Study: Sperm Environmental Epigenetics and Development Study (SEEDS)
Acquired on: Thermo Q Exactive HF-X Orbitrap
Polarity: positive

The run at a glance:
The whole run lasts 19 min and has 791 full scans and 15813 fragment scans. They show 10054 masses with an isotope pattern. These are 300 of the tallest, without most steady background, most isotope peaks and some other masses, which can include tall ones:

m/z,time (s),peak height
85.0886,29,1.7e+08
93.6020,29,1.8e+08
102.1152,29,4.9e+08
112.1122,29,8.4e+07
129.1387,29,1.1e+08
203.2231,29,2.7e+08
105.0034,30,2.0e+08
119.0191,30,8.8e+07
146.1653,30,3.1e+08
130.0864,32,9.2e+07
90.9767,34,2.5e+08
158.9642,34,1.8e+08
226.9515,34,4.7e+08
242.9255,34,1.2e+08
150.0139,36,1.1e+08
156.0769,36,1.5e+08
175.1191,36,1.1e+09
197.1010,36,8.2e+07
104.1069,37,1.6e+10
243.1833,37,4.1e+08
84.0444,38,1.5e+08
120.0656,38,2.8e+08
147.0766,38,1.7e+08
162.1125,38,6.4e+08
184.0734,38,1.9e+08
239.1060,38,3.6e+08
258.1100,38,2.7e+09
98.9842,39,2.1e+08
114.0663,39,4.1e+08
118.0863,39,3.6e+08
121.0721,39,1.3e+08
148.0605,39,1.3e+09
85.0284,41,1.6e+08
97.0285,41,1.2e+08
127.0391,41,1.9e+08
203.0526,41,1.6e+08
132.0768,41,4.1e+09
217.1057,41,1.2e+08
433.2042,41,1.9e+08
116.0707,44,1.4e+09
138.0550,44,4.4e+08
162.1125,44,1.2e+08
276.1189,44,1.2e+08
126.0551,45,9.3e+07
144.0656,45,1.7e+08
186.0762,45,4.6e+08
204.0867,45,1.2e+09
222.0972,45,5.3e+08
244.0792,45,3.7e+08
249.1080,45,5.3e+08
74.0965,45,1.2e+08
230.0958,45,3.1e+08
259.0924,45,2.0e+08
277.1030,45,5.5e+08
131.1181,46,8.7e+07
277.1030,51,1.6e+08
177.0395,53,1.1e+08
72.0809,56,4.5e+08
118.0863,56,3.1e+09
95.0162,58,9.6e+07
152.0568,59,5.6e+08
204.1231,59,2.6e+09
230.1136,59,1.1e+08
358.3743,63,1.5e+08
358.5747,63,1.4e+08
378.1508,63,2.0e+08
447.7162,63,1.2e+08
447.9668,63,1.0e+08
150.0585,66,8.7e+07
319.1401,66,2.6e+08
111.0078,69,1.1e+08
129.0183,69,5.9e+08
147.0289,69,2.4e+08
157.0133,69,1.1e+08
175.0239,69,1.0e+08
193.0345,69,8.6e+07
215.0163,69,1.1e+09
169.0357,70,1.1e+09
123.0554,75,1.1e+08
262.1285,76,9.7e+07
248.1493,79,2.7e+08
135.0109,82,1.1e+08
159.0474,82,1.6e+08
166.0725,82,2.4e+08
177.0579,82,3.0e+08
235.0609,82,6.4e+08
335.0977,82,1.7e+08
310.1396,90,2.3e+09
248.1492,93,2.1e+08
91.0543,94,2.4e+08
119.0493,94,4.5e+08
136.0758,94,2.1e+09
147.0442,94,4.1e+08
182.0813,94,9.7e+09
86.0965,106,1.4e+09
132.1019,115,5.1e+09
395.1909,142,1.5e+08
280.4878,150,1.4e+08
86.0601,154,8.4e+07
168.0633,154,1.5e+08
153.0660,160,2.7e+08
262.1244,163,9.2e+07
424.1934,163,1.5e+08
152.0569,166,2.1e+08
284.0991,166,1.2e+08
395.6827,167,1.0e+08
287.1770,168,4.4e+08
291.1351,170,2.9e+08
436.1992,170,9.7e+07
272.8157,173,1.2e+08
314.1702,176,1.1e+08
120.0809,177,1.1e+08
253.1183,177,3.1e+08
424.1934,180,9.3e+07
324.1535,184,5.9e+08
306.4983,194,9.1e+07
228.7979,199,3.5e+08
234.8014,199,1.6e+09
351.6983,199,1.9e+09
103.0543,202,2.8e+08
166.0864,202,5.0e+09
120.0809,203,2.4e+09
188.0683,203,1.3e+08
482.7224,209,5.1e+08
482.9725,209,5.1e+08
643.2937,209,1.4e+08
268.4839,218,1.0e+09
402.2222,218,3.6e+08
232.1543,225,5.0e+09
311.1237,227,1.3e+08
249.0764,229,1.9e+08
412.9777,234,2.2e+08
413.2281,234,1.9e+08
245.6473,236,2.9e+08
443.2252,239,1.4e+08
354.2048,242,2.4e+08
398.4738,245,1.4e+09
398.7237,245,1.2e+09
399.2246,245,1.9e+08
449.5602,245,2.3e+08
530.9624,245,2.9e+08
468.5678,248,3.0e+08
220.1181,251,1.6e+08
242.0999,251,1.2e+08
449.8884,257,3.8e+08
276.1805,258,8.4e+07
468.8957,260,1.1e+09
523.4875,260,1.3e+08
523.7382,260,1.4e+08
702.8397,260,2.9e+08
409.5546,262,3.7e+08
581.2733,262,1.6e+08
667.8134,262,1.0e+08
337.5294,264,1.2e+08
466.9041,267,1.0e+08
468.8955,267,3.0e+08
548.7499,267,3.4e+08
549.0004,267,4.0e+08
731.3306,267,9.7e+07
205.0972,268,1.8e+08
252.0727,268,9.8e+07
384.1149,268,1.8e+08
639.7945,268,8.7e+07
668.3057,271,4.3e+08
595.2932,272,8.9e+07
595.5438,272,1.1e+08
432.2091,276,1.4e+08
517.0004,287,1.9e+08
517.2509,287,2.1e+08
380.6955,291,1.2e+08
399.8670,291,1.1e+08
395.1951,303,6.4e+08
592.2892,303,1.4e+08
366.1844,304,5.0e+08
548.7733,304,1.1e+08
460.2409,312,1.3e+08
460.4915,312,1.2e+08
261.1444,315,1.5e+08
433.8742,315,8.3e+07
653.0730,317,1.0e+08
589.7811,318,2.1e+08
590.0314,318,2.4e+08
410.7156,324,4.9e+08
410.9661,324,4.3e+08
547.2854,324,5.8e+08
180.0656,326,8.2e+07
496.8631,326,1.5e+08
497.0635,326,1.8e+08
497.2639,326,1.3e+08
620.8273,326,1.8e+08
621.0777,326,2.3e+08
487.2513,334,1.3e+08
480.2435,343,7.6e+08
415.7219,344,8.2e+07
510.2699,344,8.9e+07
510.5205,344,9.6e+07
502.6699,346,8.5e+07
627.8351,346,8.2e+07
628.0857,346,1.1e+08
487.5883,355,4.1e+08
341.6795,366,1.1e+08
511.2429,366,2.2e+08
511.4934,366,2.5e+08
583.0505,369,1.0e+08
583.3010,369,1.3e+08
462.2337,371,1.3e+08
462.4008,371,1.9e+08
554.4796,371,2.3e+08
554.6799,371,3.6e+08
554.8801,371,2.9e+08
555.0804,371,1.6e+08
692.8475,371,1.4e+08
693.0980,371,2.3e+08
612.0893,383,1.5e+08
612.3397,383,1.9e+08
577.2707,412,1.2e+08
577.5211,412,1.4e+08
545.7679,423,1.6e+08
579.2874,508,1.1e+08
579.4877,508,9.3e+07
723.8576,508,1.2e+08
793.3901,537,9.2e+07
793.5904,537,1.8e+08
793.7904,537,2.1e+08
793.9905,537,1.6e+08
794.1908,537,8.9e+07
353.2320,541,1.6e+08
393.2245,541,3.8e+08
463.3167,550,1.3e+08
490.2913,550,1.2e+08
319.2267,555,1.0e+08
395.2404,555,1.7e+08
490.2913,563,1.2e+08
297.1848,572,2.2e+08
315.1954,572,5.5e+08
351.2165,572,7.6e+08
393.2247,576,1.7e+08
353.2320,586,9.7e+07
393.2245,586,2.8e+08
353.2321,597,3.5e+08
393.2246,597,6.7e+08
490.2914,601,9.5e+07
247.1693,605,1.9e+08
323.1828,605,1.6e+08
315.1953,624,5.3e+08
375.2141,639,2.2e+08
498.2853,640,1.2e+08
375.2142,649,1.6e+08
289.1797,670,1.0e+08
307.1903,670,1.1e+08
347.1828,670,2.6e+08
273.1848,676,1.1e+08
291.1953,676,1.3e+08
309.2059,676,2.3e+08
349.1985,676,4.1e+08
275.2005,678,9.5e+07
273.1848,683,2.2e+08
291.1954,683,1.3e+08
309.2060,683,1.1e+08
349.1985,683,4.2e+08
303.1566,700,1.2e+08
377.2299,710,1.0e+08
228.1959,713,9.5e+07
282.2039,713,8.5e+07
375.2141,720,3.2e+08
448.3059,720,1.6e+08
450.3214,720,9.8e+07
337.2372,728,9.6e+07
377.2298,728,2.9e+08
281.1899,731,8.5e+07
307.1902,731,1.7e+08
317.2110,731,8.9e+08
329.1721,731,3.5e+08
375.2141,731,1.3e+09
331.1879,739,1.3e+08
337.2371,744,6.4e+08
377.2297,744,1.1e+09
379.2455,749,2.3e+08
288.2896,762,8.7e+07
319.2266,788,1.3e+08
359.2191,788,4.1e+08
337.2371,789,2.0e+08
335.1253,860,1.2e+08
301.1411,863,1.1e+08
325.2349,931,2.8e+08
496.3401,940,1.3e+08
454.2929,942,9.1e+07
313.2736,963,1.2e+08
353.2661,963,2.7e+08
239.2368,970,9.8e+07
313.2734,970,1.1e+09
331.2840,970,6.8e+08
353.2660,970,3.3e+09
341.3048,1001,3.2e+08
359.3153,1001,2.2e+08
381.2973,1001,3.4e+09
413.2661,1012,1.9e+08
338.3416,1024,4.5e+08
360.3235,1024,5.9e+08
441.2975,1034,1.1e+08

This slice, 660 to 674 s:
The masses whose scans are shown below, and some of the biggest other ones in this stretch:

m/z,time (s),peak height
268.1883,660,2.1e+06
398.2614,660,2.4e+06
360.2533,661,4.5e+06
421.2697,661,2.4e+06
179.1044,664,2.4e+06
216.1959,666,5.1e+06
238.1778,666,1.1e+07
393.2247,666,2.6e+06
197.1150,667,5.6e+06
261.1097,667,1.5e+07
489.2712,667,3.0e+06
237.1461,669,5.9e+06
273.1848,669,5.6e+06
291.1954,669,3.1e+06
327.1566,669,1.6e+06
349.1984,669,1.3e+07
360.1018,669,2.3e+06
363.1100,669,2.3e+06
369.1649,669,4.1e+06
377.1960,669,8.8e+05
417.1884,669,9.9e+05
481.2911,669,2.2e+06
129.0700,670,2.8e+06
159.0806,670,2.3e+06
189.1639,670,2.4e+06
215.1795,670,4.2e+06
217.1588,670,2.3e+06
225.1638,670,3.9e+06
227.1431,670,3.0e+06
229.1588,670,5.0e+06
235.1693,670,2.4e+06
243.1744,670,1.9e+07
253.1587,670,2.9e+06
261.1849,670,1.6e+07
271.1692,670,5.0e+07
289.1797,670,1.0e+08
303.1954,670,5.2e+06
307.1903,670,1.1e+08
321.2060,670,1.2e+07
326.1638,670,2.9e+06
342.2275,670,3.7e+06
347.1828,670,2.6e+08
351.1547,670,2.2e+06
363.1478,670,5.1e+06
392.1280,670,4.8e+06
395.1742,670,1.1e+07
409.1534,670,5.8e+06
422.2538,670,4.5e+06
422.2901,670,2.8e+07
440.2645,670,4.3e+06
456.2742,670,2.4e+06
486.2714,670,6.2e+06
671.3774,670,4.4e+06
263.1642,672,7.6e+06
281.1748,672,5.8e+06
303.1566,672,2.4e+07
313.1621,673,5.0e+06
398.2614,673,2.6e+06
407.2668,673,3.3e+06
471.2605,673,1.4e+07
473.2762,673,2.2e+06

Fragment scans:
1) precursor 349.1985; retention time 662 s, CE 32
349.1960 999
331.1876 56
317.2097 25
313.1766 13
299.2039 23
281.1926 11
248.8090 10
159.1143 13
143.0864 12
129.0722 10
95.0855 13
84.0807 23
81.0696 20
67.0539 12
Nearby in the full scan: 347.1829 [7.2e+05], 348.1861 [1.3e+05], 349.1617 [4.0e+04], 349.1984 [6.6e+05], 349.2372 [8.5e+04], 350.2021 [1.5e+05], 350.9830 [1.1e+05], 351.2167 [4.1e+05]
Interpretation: Neutral losses: H2O to 331.1876, 2 H2O to 313.1766. Small ions: 95.0855 C7H11+, 84.0807 C5H10N+, 81.0696 C6H9+, 67.0539 C5H7+. Commonly read as 84.0807 (lysine or pipecolate immonium), though other structures fit.

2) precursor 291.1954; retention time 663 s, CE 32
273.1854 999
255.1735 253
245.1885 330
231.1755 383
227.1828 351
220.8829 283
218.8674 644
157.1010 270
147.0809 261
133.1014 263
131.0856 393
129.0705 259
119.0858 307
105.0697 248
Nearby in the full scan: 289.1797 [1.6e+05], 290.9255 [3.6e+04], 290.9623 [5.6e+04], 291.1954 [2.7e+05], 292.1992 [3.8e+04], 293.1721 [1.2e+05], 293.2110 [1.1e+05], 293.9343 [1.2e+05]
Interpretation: Neutral losses: H2O to 273.1854, 2 H2O to 255.1735, C2H4O2 to 231.1755. Small ions: 157.1010 C12H13+, 133.1014 C10H13+, 131.0856 C10H11+, 129.0705 C10H9+, 119.0858 C9H11+, 105.0697 C8H9+.

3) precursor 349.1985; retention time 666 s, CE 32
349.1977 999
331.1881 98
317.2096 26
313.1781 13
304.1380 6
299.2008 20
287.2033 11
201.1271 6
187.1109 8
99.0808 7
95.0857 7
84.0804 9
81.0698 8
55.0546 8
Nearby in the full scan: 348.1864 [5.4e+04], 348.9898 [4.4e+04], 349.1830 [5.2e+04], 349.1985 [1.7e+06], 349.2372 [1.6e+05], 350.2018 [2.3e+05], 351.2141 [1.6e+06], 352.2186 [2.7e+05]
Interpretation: Likely formula C18H30O5 ([M+Na]+, ion C18H30NaO5+).
Fragment ions:
  349.1977: C18H30NaO5+ precursor
  331.1881: C18H28NaO4+ loss of H2O
  99.0808: C6H11O+
  95.0857: C7H11+
  81.0698: C6H9+
  55.0546: C4H7+
Structure candidates for C18H30O5 [M+Na]+, most likely first:
  2,3-Dinor-PGE1, CCCCCC(O)C=CC1C(O)CC(=O)C1CCCCC(=O)O 0.07
  16-E1c-PhytoP, CCC(O)C=CC1C(O)CC(=O)C1CCCCCCCC(=O)O 0.05
  other 0.88

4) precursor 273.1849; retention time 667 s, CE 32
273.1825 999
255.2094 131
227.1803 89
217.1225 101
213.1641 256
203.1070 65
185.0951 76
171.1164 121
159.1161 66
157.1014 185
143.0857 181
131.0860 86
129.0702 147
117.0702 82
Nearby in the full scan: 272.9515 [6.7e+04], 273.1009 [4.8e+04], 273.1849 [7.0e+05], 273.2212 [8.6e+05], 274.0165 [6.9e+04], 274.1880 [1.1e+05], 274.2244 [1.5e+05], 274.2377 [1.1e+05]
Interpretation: Candidate ion formulas, none certain: C18H25O2+, score 0.87. If C18H25O2+: fragments: 227.1803 C17H23+, 217.1225 C14H17O2+, 213.1641 C16H21+, 203.1070 C13H15O2+, 171.1164 C13H15+, 159.1161 C12H15+, 157.1014 C12H13+, 143.0857 C11H11+, 131.0860 C10H11+, 129.0702 C10H9+, 117.0702 C9H9+. Neutral losses: CH2O2 to 227.1803, C4H8 to 217.1225, C2H4O2 to 213.1641. The spectrum may be mixed.

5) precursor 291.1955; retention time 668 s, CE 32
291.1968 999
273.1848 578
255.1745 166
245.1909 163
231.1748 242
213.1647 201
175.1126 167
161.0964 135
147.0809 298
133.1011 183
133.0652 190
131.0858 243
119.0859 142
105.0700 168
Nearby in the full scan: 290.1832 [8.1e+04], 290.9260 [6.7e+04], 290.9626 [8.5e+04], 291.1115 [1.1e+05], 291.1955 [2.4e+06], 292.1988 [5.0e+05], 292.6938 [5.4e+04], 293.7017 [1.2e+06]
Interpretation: Ion formula C18H27O3+; adduct and structure open.
Fragment ions:
  291.1968: C18H27O3+ precursor
  273.1848: C18H25O2+ loss of H2O
  255.1745: C18H23O+ loss of 2 H2O
  245.1909: C17H25O+ loss of CH2O2
  231.1748: C16H23O+ loss of C2H4O2
  213.1647: C16H21+ loss of C2H6O3
  175.1126: C12H15O+ loss of C6H12O2
  161.0964: C11H13O+ loss of C7H14O2
  147.0809: C10H11O+ loss of C8H16O2
  133.1011: C10H13+ loss of C8H14O3
  133.0652: C9H9O+ loss of C9H18O2
  131.0858: C10H11+ loss of C8H16O3
  119.0859: C9H11+ loss of C9H16O3
  105.0700: C8H9+ loss of C10H18O3

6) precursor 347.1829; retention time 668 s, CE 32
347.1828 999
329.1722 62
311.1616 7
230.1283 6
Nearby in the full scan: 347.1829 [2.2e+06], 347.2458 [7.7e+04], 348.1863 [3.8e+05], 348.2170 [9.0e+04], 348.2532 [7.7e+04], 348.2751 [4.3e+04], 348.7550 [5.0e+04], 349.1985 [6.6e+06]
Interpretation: Best ion formula, uncertain: C18H28NaO5+.
Fragment ions:
  347.1828: C18H28NaO5+ precursor
  329.1722: C18H26NaO4+ loss of H2O
  230.1283: C13H19NaO2+•
Structure candidates for C18H28O5 [M+Na]+, most likely first:
  CCC=CCC1C(O)CC(=O)C1C=CC(O)CCCCC(=O)O 0.15
  CCC1C(=O)CC(O)C1C=CC(O)CC=CCCCCC(=O)O 0.09
  CCC(O)C=CC1C(O)CC(=O)C1CC=CCCCCC(=O)O 0.06
  CCCCCC(O)C=CC1=C(CCCCC(=O)O)C(=O)CC1O (in silico) 0.03
  other 0.67

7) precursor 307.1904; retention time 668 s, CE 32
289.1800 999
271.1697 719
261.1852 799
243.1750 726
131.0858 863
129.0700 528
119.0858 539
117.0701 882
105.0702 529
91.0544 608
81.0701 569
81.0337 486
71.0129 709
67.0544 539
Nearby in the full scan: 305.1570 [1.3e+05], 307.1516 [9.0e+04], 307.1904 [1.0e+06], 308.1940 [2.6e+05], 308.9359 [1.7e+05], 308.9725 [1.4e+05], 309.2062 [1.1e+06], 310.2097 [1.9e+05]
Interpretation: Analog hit: Prostaglandin E2 | CCCCCC(O)C=CC1C(O)CC(=O)C1CC=CCCCC(=O)O | [M+H-H2O]+ | delta -28.0313 | -C2H4. Ion formula C18H27O4+. The scaffold is a hypothesis.
Fragment ions:
  289.1800: C18H25O3+ loss of H2O
  271.1697: C18H23O2+ loss of 2 H2O
  243.1750: C17H23O+ loss of CH2O2 + H2O
  131.0858: C10H11+ loss of C8H16O4
  129.0700: C10H9+ loss of C8H18O4
  119.0858: C9H11+ loss of C9H16O4
  117.0701: C9H9+ loss of C9H18O4
  105.0702: C8H9+
  91.0544: C7H7+
  81.0701: C6H9+
  71.0129: C3H3O2+
  67.0544: C5H7+

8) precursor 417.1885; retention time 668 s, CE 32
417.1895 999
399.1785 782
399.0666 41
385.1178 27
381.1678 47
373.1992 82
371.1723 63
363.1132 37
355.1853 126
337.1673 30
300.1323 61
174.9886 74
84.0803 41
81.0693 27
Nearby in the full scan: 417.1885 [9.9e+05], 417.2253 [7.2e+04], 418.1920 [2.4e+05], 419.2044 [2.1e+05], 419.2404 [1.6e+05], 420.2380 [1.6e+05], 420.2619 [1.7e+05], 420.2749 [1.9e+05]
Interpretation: Best ion formula, uncertain: C21H30NaO7+. Another ion of the same compound would help confirm this.
Fragment ions:
  417.1895: C21H30NaO7+ precursor
  399.1785: C21H28NaO6+ loss of H2O
  373.1992: C20H30NaO5+ loss of CO2

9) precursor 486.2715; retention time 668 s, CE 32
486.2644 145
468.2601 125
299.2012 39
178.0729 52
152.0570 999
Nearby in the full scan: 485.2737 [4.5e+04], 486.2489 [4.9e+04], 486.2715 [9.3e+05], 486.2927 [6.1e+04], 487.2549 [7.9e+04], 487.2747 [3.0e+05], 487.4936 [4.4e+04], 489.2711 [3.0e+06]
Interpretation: Best ion formula, uncertain: C25H36N5O5+.
Fragment ions:
  468.2601: C25H34N5O4+ loss of H2O
  178.0729: C7H8N5O+
  152.0570: C5H6N5O+

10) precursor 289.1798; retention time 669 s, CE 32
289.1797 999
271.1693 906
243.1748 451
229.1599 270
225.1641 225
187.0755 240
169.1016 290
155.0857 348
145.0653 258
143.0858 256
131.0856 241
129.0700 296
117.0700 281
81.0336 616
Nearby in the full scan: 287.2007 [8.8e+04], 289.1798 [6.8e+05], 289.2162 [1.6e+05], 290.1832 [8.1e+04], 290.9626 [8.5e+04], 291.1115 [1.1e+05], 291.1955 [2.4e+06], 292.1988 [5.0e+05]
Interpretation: Comes out with scan 7, and together they fit one molecule, C18H26O4, as [M+H]+ there and [M+H-H2O]+ here. That would make the ion C18H25O3+.
Fragment ions:
  289.1797: C18H25O3+ precursor
  271.1693: C18H23O2+ loss of H2O
  229.1599: C16H21O+ loss of C2H4O2
  225.1641: C17H21+ loss of CH2O2 + H2O
  169.1016: C13H13+ loss of C5H12O3
  155.0857: C12H11+ loss of C6H14O3
  145.0653: C10H9O+ loss of C8H16O2
  143.0858: C11H11+ loss of C7H14O3
  131.0856: C10H11+ loss of C8H14O3
  129.0700: C10H9+ loss of C8H16O3
  117.0700: C9H9+ loss of C9H16O3
  81.0336: C5H5O+

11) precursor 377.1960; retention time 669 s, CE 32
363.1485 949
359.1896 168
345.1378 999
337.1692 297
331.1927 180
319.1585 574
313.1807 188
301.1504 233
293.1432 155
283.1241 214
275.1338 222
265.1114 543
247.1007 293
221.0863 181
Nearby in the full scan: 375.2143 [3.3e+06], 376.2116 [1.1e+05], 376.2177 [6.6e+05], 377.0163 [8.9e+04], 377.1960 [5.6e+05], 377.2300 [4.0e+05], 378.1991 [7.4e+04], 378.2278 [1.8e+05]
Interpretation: Best ion formula, uncertain: C21H29O6+. This scan alone may not settle the call. Some main peaks are unassigned, so the spectrum may be mixed.

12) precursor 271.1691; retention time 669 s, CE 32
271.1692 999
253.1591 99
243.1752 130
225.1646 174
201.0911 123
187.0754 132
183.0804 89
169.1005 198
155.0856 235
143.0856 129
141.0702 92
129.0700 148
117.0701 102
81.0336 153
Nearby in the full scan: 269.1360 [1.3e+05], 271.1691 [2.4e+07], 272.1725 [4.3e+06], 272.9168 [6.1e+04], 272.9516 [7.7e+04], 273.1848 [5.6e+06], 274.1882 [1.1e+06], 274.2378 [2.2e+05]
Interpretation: Appears at about the same time as scan 7, and the two masses fit one molecule, C18H26O4, as [M+H]+ there and [M+H-2H2O]+ here. That would make the ion C18H23O2+.
Fragment ions:
  271.1692: C18H23O2+ precursor
  253.1591: C18H21O+ loss of H2O
  243.1752: C17H23O+ loss of CO
  225.1646: C17H21+ loss of CH2O2
  201.0911: C13H13O2+ loss of C5H10
  187.0754: C12H11O2+ loss of C6H12
  183.0804: C13H11O+ loss of C5H12O
  169.1005: C13H13+ loss of C5H10O2
  155.0856: C12H11+ loss of C6H12O2
  143.0856: C11H11+ loss of C7H12O2
  141.0702: C11H9+ loss of C7H14O2
  129.0700: C10H9+ loss of C8H14O2
  117.0701: C9H9+ loss of C9H14O2
  81.0336: C5H5O+ loss of C13H18O

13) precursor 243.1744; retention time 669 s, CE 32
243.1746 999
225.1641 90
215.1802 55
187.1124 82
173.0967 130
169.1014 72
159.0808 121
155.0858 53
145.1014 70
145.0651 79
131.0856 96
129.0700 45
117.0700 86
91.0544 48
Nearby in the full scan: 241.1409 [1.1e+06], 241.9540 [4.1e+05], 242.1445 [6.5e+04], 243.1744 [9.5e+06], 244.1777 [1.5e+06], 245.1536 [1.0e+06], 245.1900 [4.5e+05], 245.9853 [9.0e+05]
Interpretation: Comes out with scan 7, whose fragments include this mass, so it may be a piece formed before the scan. From this scan alone: Ion formula C17H23O+; adduct and structure open.
Fragment ions:
  243.1746: C17H23O+ precursor
  225.1641: C17H21+ loss of H2O
  215.1802: C16H23+ loss of CO
  187.1124: C13H15O+ loss of C4H8
  173.0967: C12H13O+ loss of C5H10
  169.1014: C13H13+ loss of C4H10O
  159.0808: C11H11O+ loss of C6H12
  155.0858: C12H11+ loss of C5H12O
  145.1014: C11H13+ loss of C6H10O
  145.0651: C10H9O+ loss of C7H14
  131.0856: C10H11+ loss of C7H12O
  129.0700: C10H9+ loss of C7H14O
  117.0700: C9H9+ loss of C8H14O
  91.0544: C7H7+ loss of C10H16O

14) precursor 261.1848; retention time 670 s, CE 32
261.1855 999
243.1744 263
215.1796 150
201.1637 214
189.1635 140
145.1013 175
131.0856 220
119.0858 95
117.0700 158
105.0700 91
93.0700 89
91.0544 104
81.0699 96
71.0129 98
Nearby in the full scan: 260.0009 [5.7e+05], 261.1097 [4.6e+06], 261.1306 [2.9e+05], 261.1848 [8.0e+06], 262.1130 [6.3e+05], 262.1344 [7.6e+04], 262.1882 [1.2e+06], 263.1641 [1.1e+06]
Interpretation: Comes out with scan 7, whose fragments include this mass, so it may be a piece formed before the scan. Without that clue: Ion formula C17H25O2+; adduct and structure open.
Fragment ions:
  261.1855: C17H25O2+ precursor
  243.1744: C17H23O+ loss of H2O
  215.1796: C16H23+ loss of CH2O2
  201.1637: C15H21+ loss of C2H4O2
  189.1635: C14H21+ loss of C3H4O2
  145.1013: C11H13+ loss of C6H12O2
  131.0856: C10H11+ loss of C7H14O2
  119.0858: C9H11+ loss of C8H14O2
  117.0700: C9H9+ loss of C8H16O2
  105.0700: C8H9+ loss of C9H16O2
  93.0700: C7H9+ loss of C10H16O2
  91.0544: C7H7+ loss of C10H18O2
  81.0699: C6H9+ loss of C11H16O2
  71.0129: C3H3O2+ loss of C14H22

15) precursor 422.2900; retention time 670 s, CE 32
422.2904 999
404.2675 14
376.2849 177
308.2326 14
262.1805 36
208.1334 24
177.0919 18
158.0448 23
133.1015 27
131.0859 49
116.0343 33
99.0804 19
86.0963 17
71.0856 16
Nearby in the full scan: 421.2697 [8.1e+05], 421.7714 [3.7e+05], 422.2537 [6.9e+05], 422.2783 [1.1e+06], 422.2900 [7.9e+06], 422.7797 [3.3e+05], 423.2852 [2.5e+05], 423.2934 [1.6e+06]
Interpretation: Likely formula C24H39NO5 ([M+H]+, ion C24H40NO5+).
Fragment ions:
  422.2904: C24H40NO5+ precursor
  376.2849: C23H38NO3+ loss of CH2O2
  262.1805: C16H24NO2+ loss of C8H16O3
  208.1334: C12H18NO2+
  177.0919: C11H13O2+
  158.0448: C6H8NO4+
  133.1015: C10H13+
  131.0859: C10H11+
  116.0343: C4H6NO3+
  99.0804: C6H11O+
  86.0963: C5H12N+
  71.0856: C5H11+

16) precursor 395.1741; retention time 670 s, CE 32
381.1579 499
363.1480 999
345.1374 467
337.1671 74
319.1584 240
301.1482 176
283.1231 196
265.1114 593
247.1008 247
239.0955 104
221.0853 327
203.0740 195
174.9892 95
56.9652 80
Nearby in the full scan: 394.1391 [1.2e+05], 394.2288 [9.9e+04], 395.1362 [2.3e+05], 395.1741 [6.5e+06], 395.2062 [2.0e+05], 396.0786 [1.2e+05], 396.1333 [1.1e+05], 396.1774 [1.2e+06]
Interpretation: Probably not a sample metabolite as such: calcium adduct ion, CaC16H34NO5Cl+.

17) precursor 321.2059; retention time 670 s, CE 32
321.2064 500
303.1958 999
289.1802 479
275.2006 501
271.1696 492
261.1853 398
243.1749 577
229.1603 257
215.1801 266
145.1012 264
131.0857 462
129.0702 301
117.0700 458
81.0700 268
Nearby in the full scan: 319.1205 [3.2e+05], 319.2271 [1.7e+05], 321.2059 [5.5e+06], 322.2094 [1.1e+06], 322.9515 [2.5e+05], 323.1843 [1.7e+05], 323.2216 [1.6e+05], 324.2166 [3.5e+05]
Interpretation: Ion formula C19H29O4+; adduct and structure open.
Fragment ions:
  321.2064: C19H29O4+ precursor
  303.1958: C19H27O3+ loss of H2O
  289.1802: C18H25O3+ loss of CH4O
  275.2006: C18H27O2+ loss of CH2O2
  271.1696: C18H23O2+
  261.1853: C17H25O2+ loss of C2H4O2
  243.1749: C17H23O+ loss of C2H6O3
  215.1801: C16H23+ loss of C3H6O4
  145.1012: C11H13+ loss of C8H16O4
  131.0857: C10H11+ loss of C9H18O4
  129.0702: C10H9+ loss of C9H20O4
  117.0700: C9H9+
  81.0700: C6H9+

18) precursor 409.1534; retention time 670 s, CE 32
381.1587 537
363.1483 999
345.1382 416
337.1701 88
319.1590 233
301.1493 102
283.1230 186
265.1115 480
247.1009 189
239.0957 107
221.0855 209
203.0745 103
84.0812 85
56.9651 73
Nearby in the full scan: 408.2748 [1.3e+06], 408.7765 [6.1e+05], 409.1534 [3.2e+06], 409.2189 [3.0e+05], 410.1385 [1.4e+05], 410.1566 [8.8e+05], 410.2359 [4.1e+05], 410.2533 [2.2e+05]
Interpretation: Candidate ion formulas, none certain: C17H31O7P2+, score 0.32; C18H25N4O5S+, score 0.12. Neutral losses: CO to 381.1587, CH2O2 to 363.1483, CH2O2 + H2O to 345.1382, C6H10O5 to 247.1009. Small ions: 84.0812 C5H10N+.

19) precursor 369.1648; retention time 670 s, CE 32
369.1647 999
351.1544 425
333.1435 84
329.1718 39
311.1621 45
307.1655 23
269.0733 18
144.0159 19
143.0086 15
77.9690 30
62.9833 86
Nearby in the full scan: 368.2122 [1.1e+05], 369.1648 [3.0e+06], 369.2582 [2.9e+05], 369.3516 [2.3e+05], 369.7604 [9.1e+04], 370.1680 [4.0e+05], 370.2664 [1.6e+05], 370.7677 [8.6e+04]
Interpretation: Elutes with scan 6, and together they fit one molecule, C18H28O5, as [M+Na]+ there and [M+2Na-H]+ here. From this scan alone: Neutral losses: H2O to 351.1544, 2 H2O to 333.1435.

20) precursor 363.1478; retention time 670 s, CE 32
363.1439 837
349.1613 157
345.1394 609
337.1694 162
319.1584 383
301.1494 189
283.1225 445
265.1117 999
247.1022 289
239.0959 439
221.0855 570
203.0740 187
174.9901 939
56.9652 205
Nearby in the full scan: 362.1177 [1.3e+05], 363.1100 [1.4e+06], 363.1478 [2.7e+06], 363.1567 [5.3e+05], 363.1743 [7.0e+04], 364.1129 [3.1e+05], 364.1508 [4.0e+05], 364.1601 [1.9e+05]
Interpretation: Probably not a sample metabolite as such: calcium adduct ion, CaC15H30NO4Cl+.

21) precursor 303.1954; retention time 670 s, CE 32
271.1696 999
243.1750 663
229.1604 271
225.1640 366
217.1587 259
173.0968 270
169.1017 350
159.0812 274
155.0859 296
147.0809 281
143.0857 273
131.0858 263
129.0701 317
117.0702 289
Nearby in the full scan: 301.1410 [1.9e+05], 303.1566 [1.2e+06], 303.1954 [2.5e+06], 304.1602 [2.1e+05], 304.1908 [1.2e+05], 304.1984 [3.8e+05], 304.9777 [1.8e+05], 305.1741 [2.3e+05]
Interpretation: Appears at about the same time as scan 17, whose fragments include this mass, so it may be a piece formed before the scan. Going by this scan only: Ion formula C19H27O3+; adduct and structure open.
Fragment ions:
  271.1696: C18H23O2+ loss of CH4O
  243.1750: C17H23O+ loss of C2H4O2
  225.1640: C17H21+ loss of C2H6O3
  217.1587: C15H21O+ loss of C4H6O2
  173.0968: C12H13O+ loss of C7H14O2
  169.1017: C13H13+ loss of C6H14O3
  159.0812: C11H11O+ loss of C8H16O2
  155.0859: C12H11+ loss of C7H16O3
  147.0809: C10H11O+ loss of C9H16O2
  143.0857: C11H11+ loss of C8H16O3
  131.0858: C10H11+ loss of C9H16O3
  129.0701: C10H9+ loss of C9H18O3
  117.0702: C9H9+ loss of C10H18O3

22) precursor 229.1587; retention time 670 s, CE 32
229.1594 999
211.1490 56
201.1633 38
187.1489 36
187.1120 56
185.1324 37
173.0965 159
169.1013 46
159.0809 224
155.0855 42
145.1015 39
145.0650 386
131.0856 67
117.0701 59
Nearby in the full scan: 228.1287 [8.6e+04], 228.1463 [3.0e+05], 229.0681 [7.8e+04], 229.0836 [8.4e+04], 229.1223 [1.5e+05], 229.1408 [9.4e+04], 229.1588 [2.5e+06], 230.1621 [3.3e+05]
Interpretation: Ion formula C16H21O+; adduct and structure open.
Fragment ions:
  229.1594: C16H21O+ precursor
  211.1490: C16H19+ loss of H2O
  201.1633: C15H21+ loss of CO
  187.1489: C14H19+ loss of C2H2O
  187.1120: C13H15O+ loss of C3H6
  185.1324: C14H17+ loss of C2H4O
  173.0965: C12H13O+ loss of C4H8
  169.1013: C13H13+ loss of C3H8O
  159.0809: C11H11O+ loss of C5H10
  155.0855: C12H11+ loss of C4H10O
  145.1015: C11H13+ loss of C5H8O
  145.0650: C10H9O+ loss of C6H12
  131.0856: C10H11+ loss of C6H10O
  117.0701: C9H9+ loss of C7H12O

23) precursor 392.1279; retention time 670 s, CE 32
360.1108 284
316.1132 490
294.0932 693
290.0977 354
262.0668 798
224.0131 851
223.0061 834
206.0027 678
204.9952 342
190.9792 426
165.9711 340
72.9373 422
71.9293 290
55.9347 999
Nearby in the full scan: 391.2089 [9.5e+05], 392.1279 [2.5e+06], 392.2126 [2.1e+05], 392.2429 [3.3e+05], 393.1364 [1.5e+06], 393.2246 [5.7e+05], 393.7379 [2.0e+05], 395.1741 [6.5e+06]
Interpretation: Probably not a sample metabolite as such: iron adduct ion, FeC16H31NO4Cl+.

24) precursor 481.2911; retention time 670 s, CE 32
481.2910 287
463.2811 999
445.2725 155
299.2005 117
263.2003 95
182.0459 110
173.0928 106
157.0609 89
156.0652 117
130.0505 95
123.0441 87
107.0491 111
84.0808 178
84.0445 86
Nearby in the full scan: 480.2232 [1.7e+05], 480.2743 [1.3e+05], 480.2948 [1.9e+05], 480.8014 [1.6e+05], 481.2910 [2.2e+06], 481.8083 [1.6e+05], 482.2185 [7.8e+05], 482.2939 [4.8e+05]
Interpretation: Best ion formula, uncertain: C25H41N2O7+.
Fragment ions:
  481.2910: C25H41N2O7+ precursor
  463.2811: C25H39N2O6+ loss of H2O
  299.2005: C20H27O2+ loss of C5H14N2O5
  263.2003: C17H27O2+
  182.0459: C8H8NO4+
  173.0928: C7H13N2O3+
  157.0609: C6H9N2O3+
  156.0652: C7H10NO3+
  130.0505: C5H8NO3+
  123.0441: C7H7O2+
  107.0491: C7H7O+
  84.0808: C5H10N+
  84.0445: C4H6NO+

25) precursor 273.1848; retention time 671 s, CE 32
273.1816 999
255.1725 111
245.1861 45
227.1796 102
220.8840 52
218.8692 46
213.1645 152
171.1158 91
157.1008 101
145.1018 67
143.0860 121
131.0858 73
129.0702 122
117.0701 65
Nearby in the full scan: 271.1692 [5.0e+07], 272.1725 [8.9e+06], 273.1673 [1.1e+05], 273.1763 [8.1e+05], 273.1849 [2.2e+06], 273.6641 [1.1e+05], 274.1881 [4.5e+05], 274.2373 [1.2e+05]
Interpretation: Candidate ion formulas, none certain: C18H25O2+, score 0.91. If C18H25O2+: fragment formulas: 227.1796 C17H23+, 213.1645 C16H21+, 157.1008 C12H13+, 145.1018 C11H13+, 143.0860 C11H11+, 131.0858 C10H11+, 129.0702 C10H9+, 117.0701 C9H9+. Neutral losses: CH2O2 to 227.1796, C2H4O2 to 213.1645.

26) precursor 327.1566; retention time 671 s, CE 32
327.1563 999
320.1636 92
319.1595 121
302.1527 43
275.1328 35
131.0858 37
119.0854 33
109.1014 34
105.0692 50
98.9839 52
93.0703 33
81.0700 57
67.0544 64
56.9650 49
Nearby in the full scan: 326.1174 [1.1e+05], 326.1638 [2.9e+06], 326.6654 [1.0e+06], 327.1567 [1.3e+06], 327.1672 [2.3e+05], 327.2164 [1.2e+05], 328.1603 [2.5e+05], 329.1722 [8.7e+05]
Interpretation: Small ions: 131.0858 C10H11+, 119.0854 C9H11+, 109.1014 C8H13+, 93.0703 C7H9+, 81.0700 C6H9+, 67.0544 C5H7+. The spectrum may be mixed.

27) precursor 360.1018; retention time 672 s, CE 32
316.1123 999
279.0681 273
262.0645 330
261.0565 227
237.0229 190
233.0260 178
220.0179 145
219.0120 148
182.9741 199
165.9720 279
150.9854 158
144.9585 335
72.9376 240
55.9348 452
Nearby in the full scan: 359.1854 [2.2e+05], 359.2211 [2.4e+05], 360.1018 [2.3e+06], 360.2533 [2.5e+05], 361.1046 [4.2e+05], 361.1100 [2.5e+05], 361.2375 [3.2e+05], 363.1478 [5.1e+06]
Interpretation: Probably not a sample metabolite as such: iron adduct ion, FeC18H24O4+.

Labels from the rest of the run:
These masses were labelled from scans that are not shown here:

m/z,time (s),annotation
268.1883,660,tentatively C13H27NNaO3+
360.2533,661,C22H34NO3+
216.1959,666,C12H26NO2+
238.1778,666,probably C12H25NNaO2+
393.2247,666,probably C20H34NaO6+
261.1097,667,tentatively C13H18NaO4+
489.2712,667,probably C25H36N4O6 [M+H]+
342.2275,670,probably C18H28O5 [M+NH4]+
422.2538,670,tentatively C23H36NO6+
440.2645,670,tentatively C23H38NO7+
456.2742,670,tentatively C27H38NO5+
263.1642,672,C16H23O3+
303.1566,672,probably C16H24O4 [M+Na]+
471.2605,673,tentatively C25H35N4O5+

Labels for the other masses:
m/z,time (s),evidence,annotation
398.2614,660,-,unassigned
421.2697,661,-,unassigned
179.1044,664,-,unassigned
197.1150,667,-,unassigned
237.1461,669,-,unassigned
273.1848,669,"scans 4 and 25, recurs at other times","unassigned (perhaps background, or a peak's tail)"
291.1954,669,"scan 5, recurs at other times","C18H27O3+ (perhaps background, or a peak's tail)"
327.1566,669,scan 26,unassigned
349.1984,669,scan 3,probably C18H30O5 [M+Na]+
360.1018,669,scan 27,probably an iron adduct ion
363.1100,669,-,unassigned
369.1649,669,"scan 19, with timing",probably [M+2Na-H]+ of the molecule that gives 342.2275 (C18H28O5)
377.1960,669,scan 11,tentatively C21H29O6+ (the spectrum may be mixed)
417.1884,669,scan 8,tentatively C21H30NaO7+
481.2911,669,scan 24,tentatively C25H41N2O7+
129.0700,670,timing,probably an in-source fragment of the molecule that gives 321.2060 (C19H29O4+)
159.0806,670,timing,probably an in-source fragment of the molecule that gives 229.1588 (C16H21O+)
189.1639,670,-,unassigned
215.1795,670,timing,probably an in-source fragment of the molecule that gives 321.2060 (C19H29O4+)
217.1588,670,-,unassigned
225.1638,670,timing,probably [M+H-2H2O]+ of the molecule that gives 261.1849 (C17H24O2)
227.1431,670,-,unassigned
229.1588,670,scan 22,C16H21O+
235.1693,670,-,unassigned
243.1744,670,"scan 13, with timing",probably [M+H-H2O]+ of the molecule that gives 261.1849 (C17H24O2)
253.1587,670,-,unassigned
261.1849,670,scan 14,"C17H25O2+, which with 243.1744 and 225.1638 fits [M+H]+ of C17H24O2"
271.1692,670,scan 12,C18H23O2+
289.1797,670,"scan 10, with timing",probably [M+H-2H2O]+ of the molecule that gives 342.2275 (C18H28O5)
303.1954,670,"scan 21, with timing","C19H27O3+, probably an in-source fragment of the molecule that gives 321.2060 (C19H29O4+)"
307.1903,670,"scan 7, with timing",probably [M+H-H2O]+ of the molecule that gives 342.2275 (C18H28O5)
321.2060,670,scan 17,C19H29O4+
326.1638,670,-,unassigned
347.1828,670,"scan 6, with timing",probably [M+Na]+ of the molecule that gives 342.2275 (C18H28O5)
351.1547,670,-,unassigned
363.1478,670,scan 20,probably a calcium adduct ion
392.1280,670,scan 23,probably an iron adduct ion
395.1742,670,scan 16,probably a calcium adduct ion
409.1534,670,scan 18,unassigned
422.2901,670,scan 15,probably C24H39NO5 [M+H]+
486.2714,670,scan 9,tentatively C25H36N5O5+
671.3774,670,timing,probably [2M+Na]+ of the molecule that gives 342.2275 (C18H28O5)
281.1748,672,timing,probably [M+H]+ of the molecule that gives 303.1566 (C16H24O4)
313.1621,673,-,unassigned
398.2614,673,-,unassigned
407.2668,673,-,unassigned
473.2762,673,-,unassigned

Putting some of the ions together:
- At 670 s, 6 masses probably come from one molecule, C18H28O5: 342.2275 [M+NH4]+, 347.1828 [M+Na]+, 307.1903 [M+H-H2O]+, 289.1797 [M+H-2H2O]+, 369.1649 [M+2Na-H]+ and 671.3774 [2M+Na]+.
- At 670 s, 3 masses probably come from one molecule, C17H24O2: 261.1849 [M+H]+, 243.1744 [M+H-H2O]+ and 225.1638 [M+H-2H2O]+.
- At 672 s, 2 masses probably come from one molecule, C16H24O4: 303.1566 [M+Na]+ and 281.1748 [M+H]+.